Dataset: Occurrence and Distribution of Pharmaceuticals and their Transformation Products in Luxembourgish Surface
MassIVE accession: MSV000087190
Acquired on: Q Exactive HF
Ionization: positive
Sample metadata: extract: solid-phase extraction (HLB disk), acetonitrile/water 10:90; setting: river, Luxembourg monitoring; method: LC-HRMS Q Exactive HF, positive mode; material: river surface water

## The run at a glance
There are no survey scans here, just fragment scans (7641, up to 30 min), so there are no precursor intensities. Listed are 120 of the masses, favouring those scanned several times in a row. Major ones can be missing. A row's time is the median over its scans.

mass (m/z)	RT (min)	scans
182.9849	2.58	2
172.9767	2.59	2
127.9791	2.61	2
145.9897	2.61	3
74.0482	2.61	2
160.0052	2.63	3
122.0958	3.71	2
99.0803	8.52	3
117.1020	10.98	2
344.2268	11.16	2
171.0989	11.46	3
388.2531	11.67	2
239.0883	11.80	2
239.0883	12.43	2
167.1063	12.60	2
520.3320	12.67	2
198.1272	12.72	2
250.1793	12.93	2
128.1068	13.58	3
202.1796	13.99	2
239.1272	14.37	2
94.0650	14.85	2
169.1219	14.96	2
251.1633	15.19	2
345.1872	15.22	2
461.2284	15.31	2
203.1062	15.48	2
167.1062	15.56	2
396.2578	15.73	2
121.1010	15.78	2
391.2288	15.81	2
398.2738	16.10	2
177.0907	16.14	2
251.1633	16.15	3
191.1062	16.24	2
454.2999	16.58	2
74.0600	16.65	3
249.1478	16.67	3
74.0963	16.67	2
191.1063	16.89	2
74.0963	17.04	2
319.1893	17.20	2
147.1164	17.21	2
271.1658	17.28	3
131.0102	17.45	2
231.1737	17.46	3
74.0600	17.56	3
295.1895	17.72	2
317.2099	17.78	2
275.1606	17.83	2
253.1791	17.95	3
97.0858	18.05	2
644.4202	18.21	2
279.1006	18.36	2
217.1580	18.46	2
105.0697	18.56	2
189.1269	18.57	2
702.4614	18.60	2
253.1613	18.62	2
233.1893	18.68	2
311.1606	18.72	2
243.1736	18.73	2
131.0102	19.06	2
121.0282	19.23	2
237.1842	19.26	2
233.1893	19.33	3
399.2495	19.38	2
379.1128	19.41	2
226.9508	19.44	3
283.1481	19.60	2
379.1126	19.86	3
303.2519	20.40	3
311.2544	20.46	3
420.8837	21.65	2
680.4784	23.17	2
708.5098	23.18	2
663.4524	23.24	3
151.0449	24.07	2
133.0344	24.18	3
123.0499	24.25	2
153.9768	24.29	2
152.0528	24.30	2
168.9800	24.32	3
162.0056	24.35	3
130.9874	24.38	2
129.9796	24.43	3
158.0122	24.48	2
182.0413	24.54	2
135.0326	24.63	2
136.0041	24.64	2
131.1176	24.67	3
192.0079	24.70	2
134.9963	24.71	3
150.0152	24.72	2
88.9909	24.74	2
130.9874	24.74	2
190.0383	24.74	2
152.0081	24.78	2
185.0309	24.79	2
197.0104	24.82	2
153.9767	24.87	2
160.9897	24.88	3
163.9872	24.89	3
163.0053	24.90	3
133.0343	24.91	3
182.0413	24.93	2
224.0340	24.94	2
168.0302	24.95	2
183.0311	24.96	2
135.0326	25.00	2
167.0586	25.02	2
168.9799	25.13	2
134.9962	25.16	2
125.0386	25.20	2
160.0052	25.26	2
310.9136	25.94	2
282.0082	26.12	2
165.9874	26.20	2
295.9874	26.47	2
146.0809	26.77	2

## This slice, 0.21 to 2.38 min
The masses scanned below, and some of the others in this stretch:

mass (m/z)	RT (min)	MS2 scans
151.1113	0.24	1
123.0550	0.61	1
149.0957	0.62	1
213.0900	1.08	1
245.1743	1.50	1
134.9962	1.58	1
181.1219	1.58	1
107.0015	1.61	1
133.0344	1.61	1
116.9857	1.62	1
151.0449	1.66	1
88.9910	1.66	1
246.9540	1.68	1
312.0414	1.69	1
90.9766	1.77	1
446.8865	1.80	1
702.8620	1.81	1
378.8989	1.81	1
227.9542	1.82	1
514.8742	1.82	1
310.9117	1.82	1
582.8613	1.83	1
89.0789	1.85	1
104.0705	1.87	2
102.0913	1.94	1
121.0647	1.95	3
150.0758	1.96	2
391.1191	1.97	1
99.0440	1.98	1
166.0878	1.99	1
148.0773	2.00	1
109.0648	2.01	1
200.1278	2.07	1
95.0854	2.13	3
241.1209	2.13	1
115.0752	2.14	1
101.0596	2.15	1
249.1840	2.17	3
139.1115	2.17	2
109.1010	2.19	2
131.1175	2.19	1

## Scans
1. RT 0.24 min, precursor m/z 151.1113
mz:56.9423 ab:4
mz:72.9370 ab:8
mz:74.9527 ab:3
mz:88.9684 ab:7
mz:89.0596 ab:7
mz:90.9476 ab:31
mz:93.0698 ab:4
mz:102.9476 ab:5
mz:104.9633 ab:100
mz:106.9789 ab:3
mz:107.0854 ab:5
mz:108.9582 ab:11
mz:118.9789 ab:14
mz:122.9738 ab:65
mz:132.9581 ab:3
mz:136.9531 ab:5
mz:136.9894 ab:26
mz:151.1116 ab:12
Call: Ion formula probably C10H15O+. Much of the strong signal is not assigned to this ion.

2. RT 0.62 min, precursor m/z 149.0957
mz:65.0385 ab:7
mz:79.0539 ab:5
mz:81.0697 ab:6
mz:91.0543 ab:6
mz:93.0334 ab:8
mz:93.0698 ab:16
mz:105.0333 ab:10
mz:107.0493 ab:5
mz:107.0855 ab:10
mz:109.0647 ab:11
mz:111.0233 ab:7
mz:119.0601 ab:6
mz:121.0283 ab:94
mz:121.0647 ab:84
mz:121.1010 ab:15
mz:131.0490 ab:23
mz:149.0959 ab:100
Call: The ion is C10H13O+. Confidence 1.00.
Annotated peaks: m/z 149.0959 C10H13O+ precursor; m/z 121.1010 C9H13+ (CO lost); m/z 121.0647 C8H9O+ (C2H4 lost); m/z 109.0647 C7H9O+ (C3H4 lost); m/z 107.0855 C8H11+ (C2H2O lost); m/z 107.0493 C7H7O+ (C3H6 lost); m/z 105.0333 C7H5O+ (C3H8 lost); m/z 93.0698 C7H9+ (C3H4O lost); m/z 93.0334 C6H5O+ (C4H8 lost); m/z 91.0543 C7H7+ (C3H6O lost); m/z 81.0697 C6H9+ (C4H4O lost); m/z 79.0539 C6H7+ (C4H6O lost); m/z 65.0385 C5H5+ (C5H8O lost)

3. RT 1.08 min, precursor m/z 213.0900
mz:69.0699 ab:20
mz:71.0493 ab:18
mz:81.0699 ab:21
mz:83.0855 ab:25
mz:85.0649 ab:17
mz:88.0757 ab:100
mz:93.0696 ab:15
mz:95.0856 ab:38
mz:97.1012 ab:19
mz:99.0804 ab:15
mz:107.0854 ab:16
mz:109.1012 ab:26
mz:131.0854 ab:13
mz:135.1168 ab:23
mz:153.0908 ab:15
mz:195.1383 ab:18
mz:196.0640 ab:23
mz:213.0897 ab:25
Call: Mass differences fit NH3 to 196.0640. By mass alone: 135.1168 C10H15+, 131.0854 C10H11+, 109.1012 C8H13+, 107.0854 C8H11+, 95.0856 C7H11+, 93.0696 C7H9+, 88.0757 C4H10NO+, 83.0855 C6H11+, 81.0699 C6H9+, 69.0699 C5H9+. Formula: undetermined. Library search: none.

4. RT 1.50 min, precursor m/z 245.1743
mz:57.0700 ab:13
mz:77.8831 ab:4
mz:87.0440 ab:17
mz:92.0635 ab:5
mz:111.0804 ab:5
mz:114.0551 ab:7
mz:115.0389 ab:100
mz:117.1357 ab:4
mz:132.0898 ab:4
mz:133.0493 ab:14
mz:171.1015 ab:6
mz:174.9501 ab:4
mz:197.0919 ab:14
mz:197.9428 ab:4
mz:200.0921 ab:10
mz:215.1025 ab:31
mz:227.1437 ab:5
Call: Ion formula probably C13H25O4+. Confidence 0.64.
Annotated peaks: m/z 171.1015 C9H15O3+ (C4H10O lost); m/z 133.0493 C5H9O4+; m/z 115.0389 C5H7O3+; m/z 111.0804 C7H11O+; m/z 87.0440 C4H7O2+; m/z 57.0700 C4H9+

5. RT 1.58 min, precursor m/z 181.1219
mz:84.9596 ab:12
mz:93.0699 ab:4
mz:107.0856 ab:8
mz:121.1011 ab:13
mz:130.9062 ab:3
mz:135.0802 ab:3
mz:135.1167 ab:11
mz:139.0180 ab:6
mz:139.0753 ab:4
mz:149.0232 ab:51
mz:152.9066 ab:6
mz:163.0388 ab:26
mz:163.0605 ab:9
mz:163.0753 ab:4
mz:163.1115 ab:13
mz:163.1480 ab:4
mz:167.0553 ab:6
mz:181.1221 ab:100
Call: Likely formula C11H16O2 ([M+H]+, ion C11H17O2+).

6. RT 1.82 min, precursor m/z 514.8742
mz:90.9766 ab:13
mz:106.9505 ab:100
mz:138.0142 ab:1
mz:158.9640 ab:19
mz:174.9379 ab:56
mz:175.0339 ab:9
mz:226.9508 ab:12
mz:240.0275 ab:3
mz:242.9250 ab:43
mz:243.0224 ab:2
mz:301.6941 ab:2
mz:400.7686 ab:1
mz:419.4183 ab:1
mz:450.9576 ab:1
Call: Likely inorganic or metal-containing ion. Confidence 0.80.

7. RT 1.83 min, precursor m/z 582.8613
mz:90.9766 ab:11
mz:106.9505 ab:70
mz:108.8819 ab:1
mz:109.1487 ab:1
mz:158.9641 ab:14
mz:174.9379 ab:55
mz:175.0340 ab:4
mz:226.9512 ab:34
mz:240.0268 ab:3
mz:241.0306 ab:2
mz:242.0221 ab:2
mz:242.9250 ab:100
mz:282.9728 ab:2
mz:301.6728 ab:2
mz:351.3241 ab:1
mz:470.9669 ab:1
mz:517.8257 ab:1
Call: Likely inorganic or metal-containing ion. Confidence 0.80.

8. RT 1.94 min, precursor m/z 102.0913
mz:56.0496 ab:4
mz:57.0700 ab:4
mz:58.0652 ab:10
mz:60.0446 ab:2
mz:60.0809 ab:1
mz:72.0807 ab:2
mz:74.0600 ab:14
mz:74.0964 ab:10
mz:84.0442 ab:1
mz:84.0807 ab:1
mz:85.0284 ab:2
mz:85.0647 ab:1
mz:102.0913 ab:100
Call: The ion is C5H12NO+. Confidence 1.00.
Annotated peaks: m/z 102.0913 C5H12NO+ precursor; m/z 85.0647 C5H9O+ (NH3 lost); m/z 84.0807 C5H10N+ (H2O lost); m/z 74.0964 C4H12N+ (CO lost); m/z 74.0600 C3H8NO+ (C2H4 lost); m/z 72.0807 C4H10N+ (CH2O lost); m/z 60.0446 C2H6NO+ (C3H6 lost); m/z 58.0652 C3H8N+ (C2H4O lost); m/z 57.0700 C4H9+ (CH3NO lost); m/z 56.0496 C3H6N+ (C2H6O lost)

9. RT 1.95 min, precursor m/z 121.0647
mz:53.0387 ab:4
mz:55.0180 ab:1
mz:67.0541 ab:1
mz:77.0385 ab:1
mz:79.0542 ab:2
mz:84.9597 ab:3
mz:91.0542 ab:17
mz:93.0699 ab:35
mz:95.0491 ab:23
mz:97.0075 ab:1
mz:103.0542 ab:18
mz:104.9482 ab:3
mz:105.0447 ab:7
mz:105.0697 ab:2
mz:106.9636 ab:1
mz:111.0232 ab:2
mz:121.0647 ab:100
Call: The ion is C8H9O+. Confidence 1.00.
Annotated peaks: m/z 121.0647 C8H9O+ precursor; m/z 103.0542 C8H7+ (H2O lost); m/z 95.0491 C6H7O+ (C2H2 lost); m/z 93.0699 C7H9+ (CO lost); m/z 91.0542 C7H7+ (CH2O lost); m/z 79.0542 C6H7+ (C2H2O lost); m/z 77.0385 C6H5+ (C2H4O lost); m/z 53.0387 C4H5+ (C4H4O lost)

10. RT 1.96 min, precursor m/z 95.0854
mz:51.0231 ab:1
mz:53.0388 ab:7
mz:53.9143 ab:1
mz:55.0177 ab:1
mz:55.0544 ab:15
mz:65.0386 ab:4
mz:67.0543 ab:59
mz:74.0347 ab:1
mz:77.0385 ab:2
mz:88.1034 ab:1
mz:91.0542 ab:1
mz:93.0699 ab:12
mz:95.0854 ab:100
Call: The ion is C7H11+. Confidence 1.00.
Annotated peaks: m/z 95.0854 C7H11+ precursor; m/z 67.0543 C5H7+ (C2H4 lost); m/z 65.0386 C5H5+ (C2H6 lost); m/z 55.0544 C4H7+ (C3H4 lost); m/z 53.0388 C4H5+ (C3H6 lost)
Structure candidates for C7H12O [M+H-H2O]+, most likely first: 2E,4Z-Heptadien-1-ol, CCC=CC=CCO 0.11; none of these 0.89

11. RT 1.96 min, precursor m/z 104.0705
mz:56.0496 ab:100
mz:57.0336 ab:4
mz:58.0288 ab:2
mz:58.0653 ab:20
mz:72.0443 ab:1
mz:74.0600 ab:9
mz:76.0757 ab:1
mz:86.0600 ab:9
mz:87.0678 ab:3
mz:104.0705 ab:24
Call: The ion is C4H10NO2+. Confidence 1.00.
Annotated peaks: m/z 104.0705 C4H10NO2+ precursor; m/z 86.0600 C4H8NO+ (H2O lost); m/z 74.0600 C3H8NO+ (CH2O lost); m/z 58.0653 C3H8N+ (CH2O2 lost); m/z 57.0336 C3H5O+ (CH5NO lost); m/z 56.0496 C3H6N+ (CH4O2 lost)

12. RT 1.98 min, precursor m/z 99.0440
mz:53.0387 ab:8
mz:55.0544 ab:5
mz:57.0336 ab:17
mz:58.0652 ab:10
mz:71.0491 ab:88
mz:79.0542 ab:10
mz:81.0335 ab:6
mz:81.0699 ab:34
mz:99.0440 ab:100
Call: The ion is C5H7O2+. Confidence 1.00.
Annotated peaks: m/z 99.0440 C5H7O2+ precursor; m/z 81.0335 C5H5O+ (H2O lost); m/z 71.0491 C4H7O+ (CO lost); m/z 57.0336 C3H5O+ (C2H2O lost); m/z 55.0544 C4H7+ (CO2 lost); m/z 53.0387 C4H5+ (CH2O2 lost)

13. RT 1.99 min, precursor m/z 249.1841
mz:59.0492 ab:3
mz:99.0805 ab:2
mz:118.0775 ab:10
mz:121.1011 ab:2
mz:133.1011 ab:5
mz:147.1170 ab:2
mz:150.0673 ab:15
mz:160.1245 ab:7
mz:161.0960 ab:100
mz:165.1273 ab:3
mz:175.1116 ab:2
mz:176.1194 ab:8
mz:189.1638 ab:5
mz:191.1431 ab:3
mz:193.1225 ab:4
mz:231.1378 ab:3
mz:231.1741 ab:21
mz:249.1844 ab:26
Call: Ion formula probably C16H25O2+. Confidence 0.86.
Annotated peaks: m/z 249.1844 C16H25O2+ precursor; m/z 231.1741 C16H23O+ (H2O lost); m/z 189.1638 C14H21+ (C2H4O2 lost); m/z 161.0960 C11H13O+ (C5H12O lost); m/z 150.0673 C9H10O2+•; m/z 133.1011 C10H13+; m/z 118.0775 C9H10+•

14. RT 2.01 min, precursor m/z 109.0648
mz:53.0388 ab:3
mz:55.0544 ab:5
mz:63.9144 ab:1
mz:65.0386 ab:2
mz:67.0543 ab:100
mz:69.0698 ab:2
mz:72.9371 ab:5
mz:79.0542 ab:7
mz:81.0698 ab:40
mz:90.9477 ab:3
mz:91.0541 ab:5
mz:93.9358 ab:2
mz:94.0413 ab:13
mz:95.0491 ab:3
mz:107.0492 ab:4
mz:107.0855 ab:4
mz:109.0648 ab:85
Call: Likely formula C7H8O ([M+H]+, ion C7H9O+). Confidence 0.99.
Annotated peaks: m/z 109.0648 C7H9O+ precursor; m/z 94.0413 C6H6O+•; m/z 91.0541 C7H7+ (H2O lost); m/z 81.0698 C6H9+ (CO lost); m/z 79.0542 C6H7+ (CH2O lost); m/z 67.0543 C5H7+ (C2H2O lost); m/z 55.0544 C4H7+ (C3H2O lost)

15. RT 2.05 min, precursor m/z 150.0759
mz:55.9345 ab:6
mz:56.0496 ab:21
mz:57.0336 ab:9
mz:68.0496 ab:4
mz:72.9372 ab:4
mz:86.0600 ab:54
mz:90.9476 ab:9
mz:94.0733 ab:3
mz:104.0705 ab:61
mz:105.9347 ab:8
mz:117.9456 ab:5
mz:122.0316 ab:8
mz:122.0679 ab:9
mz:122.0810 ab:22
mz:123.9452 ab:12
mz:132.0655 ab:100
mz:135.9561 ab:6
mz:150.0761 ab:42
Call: Likely formula C5H11NO4 ([M+H]+, ion C5H12NO4+). Confidence 0.98.
Annotated peaks: m/z 150.0761 C5H12NO4+ precursor; m/z 132.0655 C5H10NO3+ (H2O lost); m/z 122.0810 C4H12NO3+ (CO lost); m/z 104.0705 C4H10NO2+ (CH2O2 lost); m/z 86.0600 C4H8NO+ (CH2O2 + H2O lost); m/z 68.0496 C4H6N+; m/z 57.0336 C3H5O+ (C2H7NO3 lost); m/z 56.0496 C3H6N+ (C2H6O4 lost)
Structure candidates for C5H11NO4 [M+H]+, most likely first: N-[1,3-dihydroxy-2-(hydroxymethyl)propan-2-yl]formamide, O=CNC(CO)(CO)CO 0.24; N-(2,3,4-trihydroxybutyl)formamide, O=CNCC(O)C(O)CO 0.06; none of these 0.70

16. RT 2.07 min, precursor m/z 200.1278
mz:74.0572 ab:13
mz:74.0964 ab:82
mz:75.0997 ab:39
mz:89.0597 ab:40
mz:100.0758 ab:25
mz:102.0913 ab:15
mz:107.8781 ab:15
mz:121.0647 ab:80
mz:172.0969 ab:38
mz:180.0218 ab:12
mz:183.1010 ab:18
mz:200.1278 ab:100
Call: Ion formula probably C10H18NO3+. Confidence 0.89.
Annotated peaks: m/z 200.1278 C10H18NO3+ precursor; m/z 183.1010 C10H15O3+ (NH3 lost); m/z 172.0969 C8H14NO3+ (C2H4 lost); m/z 121.0647 C8H9O+; m/z 102.0913 C5H12NO+ (C5H6O2 lost); m/z 100.0758 C5H10NO+; m/z 89.0597 C4H9O2+; m/z 74.0964 C4H12N+

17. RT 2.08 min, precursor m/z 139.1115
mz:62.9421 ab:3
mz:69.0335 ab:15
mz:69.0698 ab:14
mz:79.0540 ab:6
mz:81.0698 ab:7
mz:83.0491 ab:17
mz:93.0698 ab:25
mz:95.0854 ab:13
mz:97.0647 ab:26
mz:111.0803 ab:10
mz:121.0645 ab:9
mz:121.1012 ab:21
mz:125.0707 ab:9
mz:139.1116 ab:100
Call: The ion is C9H15O+. Confidence 0.99.
Annotated peaks: m/z 139.1116 C9H15O+ precursor; m/z 121.1012 C9H13+ (H2O lost); m/z 111.0803 C7H11O+ (C2H4 lost); m/z 97.0647 C6H9O+ (C3H6 lost); m/z 95.0854 C7H11+ (C2H4O lost); m/z 93.0698 C7H9+ (C2H6O lost); m/z 83.0491 C5H7O+ (C4H8 lost); m/z 81.0698 C6H9+ (C3H6O lost); m/z 79.0540 C6H7+ (C3H8O lost); m/z 69.0698 C5H9+ (C4H6O lost); m/z 69.0335 C4H5O+ (C5H10 lost)

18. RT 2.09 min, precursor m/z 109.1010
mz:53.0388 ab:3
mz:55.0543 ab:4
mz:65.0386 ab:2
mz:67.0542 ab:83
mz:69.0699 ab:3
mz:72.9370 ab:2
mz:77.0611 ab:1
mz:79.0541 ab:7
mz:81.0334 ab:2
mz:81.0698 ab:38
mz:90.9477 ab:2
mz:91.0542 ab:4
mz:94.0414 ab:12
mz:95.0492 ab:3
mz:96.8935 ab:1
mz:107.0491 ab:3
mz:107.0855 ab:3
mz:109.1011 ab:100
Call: The ion is C8H13+. Confidence 1.00.
Annotated peaks: m/z 109.1011 C8H13+ precursor; m/z 81.0698 C6H9+ (C2H4 lost); m/z 79.0541 C6H7+ (C2H6 lost); m/z 67.0542 C5H7+ (C3H6 lost); m/z 55.0543 C4H7+ (C4H6 lost)

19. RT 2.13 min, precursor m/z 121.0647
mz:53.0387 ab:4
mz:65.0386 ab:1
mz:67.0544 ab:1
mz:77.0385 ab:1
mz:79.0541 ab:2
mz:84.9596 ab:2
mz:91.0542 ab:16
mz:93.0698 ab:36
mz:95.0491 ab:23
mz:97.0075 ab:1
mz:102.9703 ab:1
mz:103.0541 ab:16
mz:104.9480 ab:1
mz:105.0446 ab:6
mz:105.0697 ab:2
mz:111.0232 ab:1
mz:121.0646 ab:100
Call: The ion is C8H9O+. Confidence 1.00.
Annotated peaks: m/z 121.0646 C8H9O+ precursor; m/z 103.0541 C8H7+ (H2O lost); m/z 95.0491 C6H7O+ (C2H2 lost); m/z 93.0698 C7H9+ (CO lost); m/z 91.0542 C7H7+ (CH2O lost); m/z 79.0541 C6H7+ (C2H2O lost); m/z 53.0387 C4H5+ (C4H4O lost)

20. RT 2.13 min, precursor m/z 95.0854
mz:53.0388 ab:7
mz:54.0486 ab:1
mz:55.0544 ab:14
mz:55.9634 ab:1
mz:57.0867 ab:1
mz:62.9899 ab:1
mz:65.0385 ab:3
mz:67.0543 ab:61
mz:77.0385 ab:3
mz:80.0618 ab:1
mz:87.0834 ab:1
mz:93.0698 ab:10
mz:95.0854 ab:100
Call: The ion is C7H11+. Confidence 1.00.
Annotated peaks: m/z 95.0854 C7H11+ precursor; m/z 67.0543 C5H7+ (C2H4 lost); m/z 65.0385 C5H5+ (C2H6 lost); m/z 55.0544 C4H7+ (C3H4 lost); m/z 53.0388 C4H5+ (C3H6 lost)

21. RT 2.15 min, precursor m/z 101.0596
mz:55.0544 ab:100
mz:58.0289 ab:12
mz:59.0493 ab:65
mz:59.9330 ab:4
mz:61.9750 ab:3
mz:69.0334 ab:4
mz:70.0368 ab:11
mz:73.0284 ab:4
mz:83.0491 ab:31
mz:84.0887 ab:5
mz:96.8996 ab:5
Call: The ion is C5H9O2+. May be an in-source fragment. Confidence 1.00.
Annotated peaks: m/z 83.0491 C5H7O+ (H2O lost); m/z 73.0284 C3H5O2+ (C2H4 lost); m/z 69.0334 C4H5O+ (CH4O lost); m/z 59.0493 C3H7O+ (C2H2O lost); m/z 55.0544 C4H7+ (CH2O2 lost)

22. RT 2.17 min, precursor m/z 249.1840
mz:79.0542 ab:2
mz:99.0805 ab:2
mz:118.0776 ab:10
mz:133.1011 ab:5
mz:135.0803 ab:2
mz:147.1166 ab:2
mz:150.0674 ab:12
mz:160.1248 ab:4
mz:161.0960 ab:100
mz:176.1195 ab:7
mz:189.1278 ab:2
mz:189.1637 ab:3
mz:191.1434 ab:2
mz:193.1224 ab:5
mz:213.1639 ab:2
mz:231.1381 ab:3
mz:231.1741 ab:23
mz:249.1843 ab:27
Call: Ion formula probably C16H25O2+. Confidence 0.86.
Annotated peaks: m/z 249.1843 C16H25O2+ precursor; m/z 231.1741 C16H23O+ (H2O lost); m/z 193.1224 C12H17O2+ (C4H8 lost); m/z 161.0960 C11H13O+ (C5H12O lost); m/z 150.0674 C9H10O2+•; m/z 133.1011 C10H13+

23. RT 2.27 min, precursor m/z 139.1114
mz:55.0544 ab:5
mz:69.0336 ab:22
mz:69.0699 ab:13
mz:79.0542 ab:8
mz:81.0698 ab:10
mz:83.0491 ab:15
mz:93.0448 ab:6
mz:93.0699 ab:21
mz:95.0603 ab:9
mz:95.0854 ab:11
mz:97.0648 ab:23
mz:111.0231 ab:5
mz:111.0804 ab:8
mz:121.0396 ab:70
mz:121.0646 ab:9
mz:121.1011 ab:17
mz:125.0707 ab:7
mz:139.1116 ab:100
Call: The ion is C9H15O+. Confidence 1.00.
Annotated peaks: m/z 139.1116 C9H15O+ precursor; m/z 121.1011 C9H13+ (H2O lost); m/z 111.0804 C7H11O+ (C2H4 lost); m/z 97.0648 C6H9O+ (C3H6 lost); m/z 95.0854 C7H11+ (C2H4O lost); m/z 93.0699 C7H9+ (C2H6O lost); m/z 83.0491 C5H7O+ (C4H8 lost); m/z 81.0698 C6H9+ (C3H6O lost); m/z 79.0542 C6H7+ (C3H8O lost); m/z 69.0699 C5H9+ (C4H6O lost); m/z 69.0336 C4H5O+ (C5H10 lost); m/z 55.0544 C4H7+ (C5H8O lost)

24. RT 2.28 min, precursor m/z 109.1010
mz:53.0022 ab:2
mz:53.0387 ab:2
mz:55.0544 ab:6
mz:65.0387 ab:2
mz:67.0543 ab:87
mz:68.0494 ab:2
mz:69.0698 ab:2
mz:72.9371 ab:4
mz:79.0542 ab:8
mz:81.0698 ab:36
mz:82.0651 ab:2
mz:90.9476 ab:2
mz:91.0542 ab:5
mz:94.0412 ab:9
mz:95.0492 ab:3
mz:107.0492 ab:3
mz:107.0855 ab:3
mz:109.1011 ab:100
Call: The ion is C8H13+. Confidence 1.00.
Annotated peaks: m/z 109.1011 C8H13+ precursor; m/z 81.0698 C6H9+ (C2H4 lost); m/z 79.0542 C6H7+ (C2H6 lost); m/z 67.0543 C5H7+ (C3H6 lost); m/z 55.0544 C4H7+ (C4H6 lost)

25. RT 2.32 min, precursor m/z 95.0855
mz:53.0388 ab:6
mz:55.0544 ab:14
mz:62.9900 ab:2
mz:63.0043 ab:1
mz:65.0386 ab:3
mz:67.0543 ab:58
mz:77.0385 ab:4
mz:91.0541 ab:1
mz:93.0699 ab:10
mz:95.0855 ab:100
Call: The ion is C7H11+. Confidence 1.00.
Annotated peaks: m/z 95.0855 C7H11+ precursor; m/z 67.0543 C5H7+ (C2H4 lost); m/z 65.0386 C5H5+ (C2H6 lost); m/z 55.0544 C4H7+ (C3H4 lost); m/z 53.0388 C4H5+ (C3H6 lost)
Structure candidates for C7H12O [M+H-H2O]+, most likely first: 2E,4Z-Heptadien-1-ol, CCC=CC=CCO 0.11; none of these 0.89

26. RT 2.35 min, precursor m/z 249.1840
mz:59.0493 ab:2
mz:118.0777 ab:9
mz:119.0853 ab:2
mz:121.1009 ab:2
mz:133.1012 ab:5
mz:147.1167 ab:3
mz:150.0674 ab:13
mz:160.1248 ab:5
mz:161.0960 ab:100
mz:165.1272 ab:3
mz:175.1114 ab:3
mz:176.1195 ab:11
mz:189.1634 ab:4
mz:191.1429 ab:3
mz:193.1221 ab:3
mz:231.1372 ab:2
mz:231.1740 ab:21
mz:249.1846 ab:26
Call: Ion formula probably C16H25O2+. Confidence 0.86.
Annotated peaks: m/z 249.1846 C16H25O2+ precursor; m/z 231.1740 C16H23O+ (H2O lost); m/z 176.1195 C12H16O+•; m/z 161.0960 C11H13O+ (C5H12O lost); m/z 150.0674 C9H10O2+•; m/z 133.1012 C10H13+

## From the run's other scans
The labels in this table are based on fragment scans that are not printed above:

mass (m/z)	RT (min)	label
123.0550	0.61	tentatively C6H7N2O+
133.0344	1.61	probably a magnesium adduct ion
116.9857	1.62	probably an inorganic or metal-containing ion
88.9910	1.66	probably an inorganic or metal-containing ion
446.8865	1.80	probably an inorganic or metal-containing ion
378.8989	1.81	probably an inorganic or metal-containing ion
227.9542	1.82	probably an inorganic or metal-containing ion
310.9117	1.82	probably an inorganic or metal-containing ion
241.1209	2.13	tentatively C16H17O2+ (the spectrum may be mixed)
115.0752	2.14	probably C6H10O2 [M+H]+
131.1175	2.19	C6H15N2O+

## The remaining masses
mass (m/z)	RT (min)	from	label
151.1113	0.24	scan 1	tentatively C10H15O+ (the spectrum may be mixed)
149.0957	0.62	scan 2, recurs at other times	C10H13O+ (perhaps background, or a peak's tail)
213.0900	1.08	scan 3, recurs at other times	unknown (perhaps background, or a peak's tail)
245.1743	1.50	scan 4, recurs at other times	tentatively C13H25O4+ (perhaps background, or a peak's tail)
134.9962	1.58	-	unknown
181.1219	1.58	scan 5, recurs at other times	probably C11H16O2 [M+H]+ (perhaps background, or a peak's tail)
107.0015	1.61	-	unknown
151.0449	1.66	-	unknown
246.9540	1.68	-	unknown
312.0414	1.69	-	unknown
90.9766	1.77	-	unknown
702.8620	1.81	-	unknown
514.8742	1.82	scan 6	probably an inorganic or metal-containing ion
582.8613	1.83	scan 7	probably an inorganic or metal-containing ion
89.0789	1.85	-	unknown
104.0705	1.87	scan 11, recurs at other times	C4H10NO2+ (perhaps background, or a peak's tail)
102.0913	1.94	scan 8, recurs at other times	C5H12NO+ (perhaps background, or a peak's tail)
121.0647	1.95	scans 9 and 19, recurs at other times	C8H9O+ (perhaps background, or a peak's tail)
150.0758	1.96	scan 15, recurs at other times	probably C5H11NO4 [M+H]+ (perhaps background, or a peak's tail)
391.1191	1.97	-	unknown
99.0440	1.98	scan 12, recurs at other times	C5H7O2+ (perhaps background, or a peak's tail)
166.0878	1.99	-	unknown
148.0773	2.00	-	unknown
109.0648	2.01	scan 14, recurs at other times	probably C7H8O [M+H]+ (perhaps background, or a peak's tail)
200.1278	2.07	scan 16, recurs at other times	tentatively C10H18NO3+ (perhaps background, or a peak's tail)
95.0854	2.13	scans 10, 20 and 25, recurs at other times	C7H11+ (perhaps background, or a peak's tail)
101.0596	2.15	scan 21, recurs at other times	C5H9O2+ (perhaps background, or a peak's tail)
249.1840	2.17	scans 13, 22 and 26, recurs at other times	tentatively C16H25O2+ (perhaps background, or a peak's tail)
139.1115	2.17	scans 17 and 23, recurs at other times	C9H15O+ (perhaps background, or a peak's tail)
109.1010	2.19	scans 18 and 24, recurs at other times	C8H13+ (perhaps background, or a peak's tail)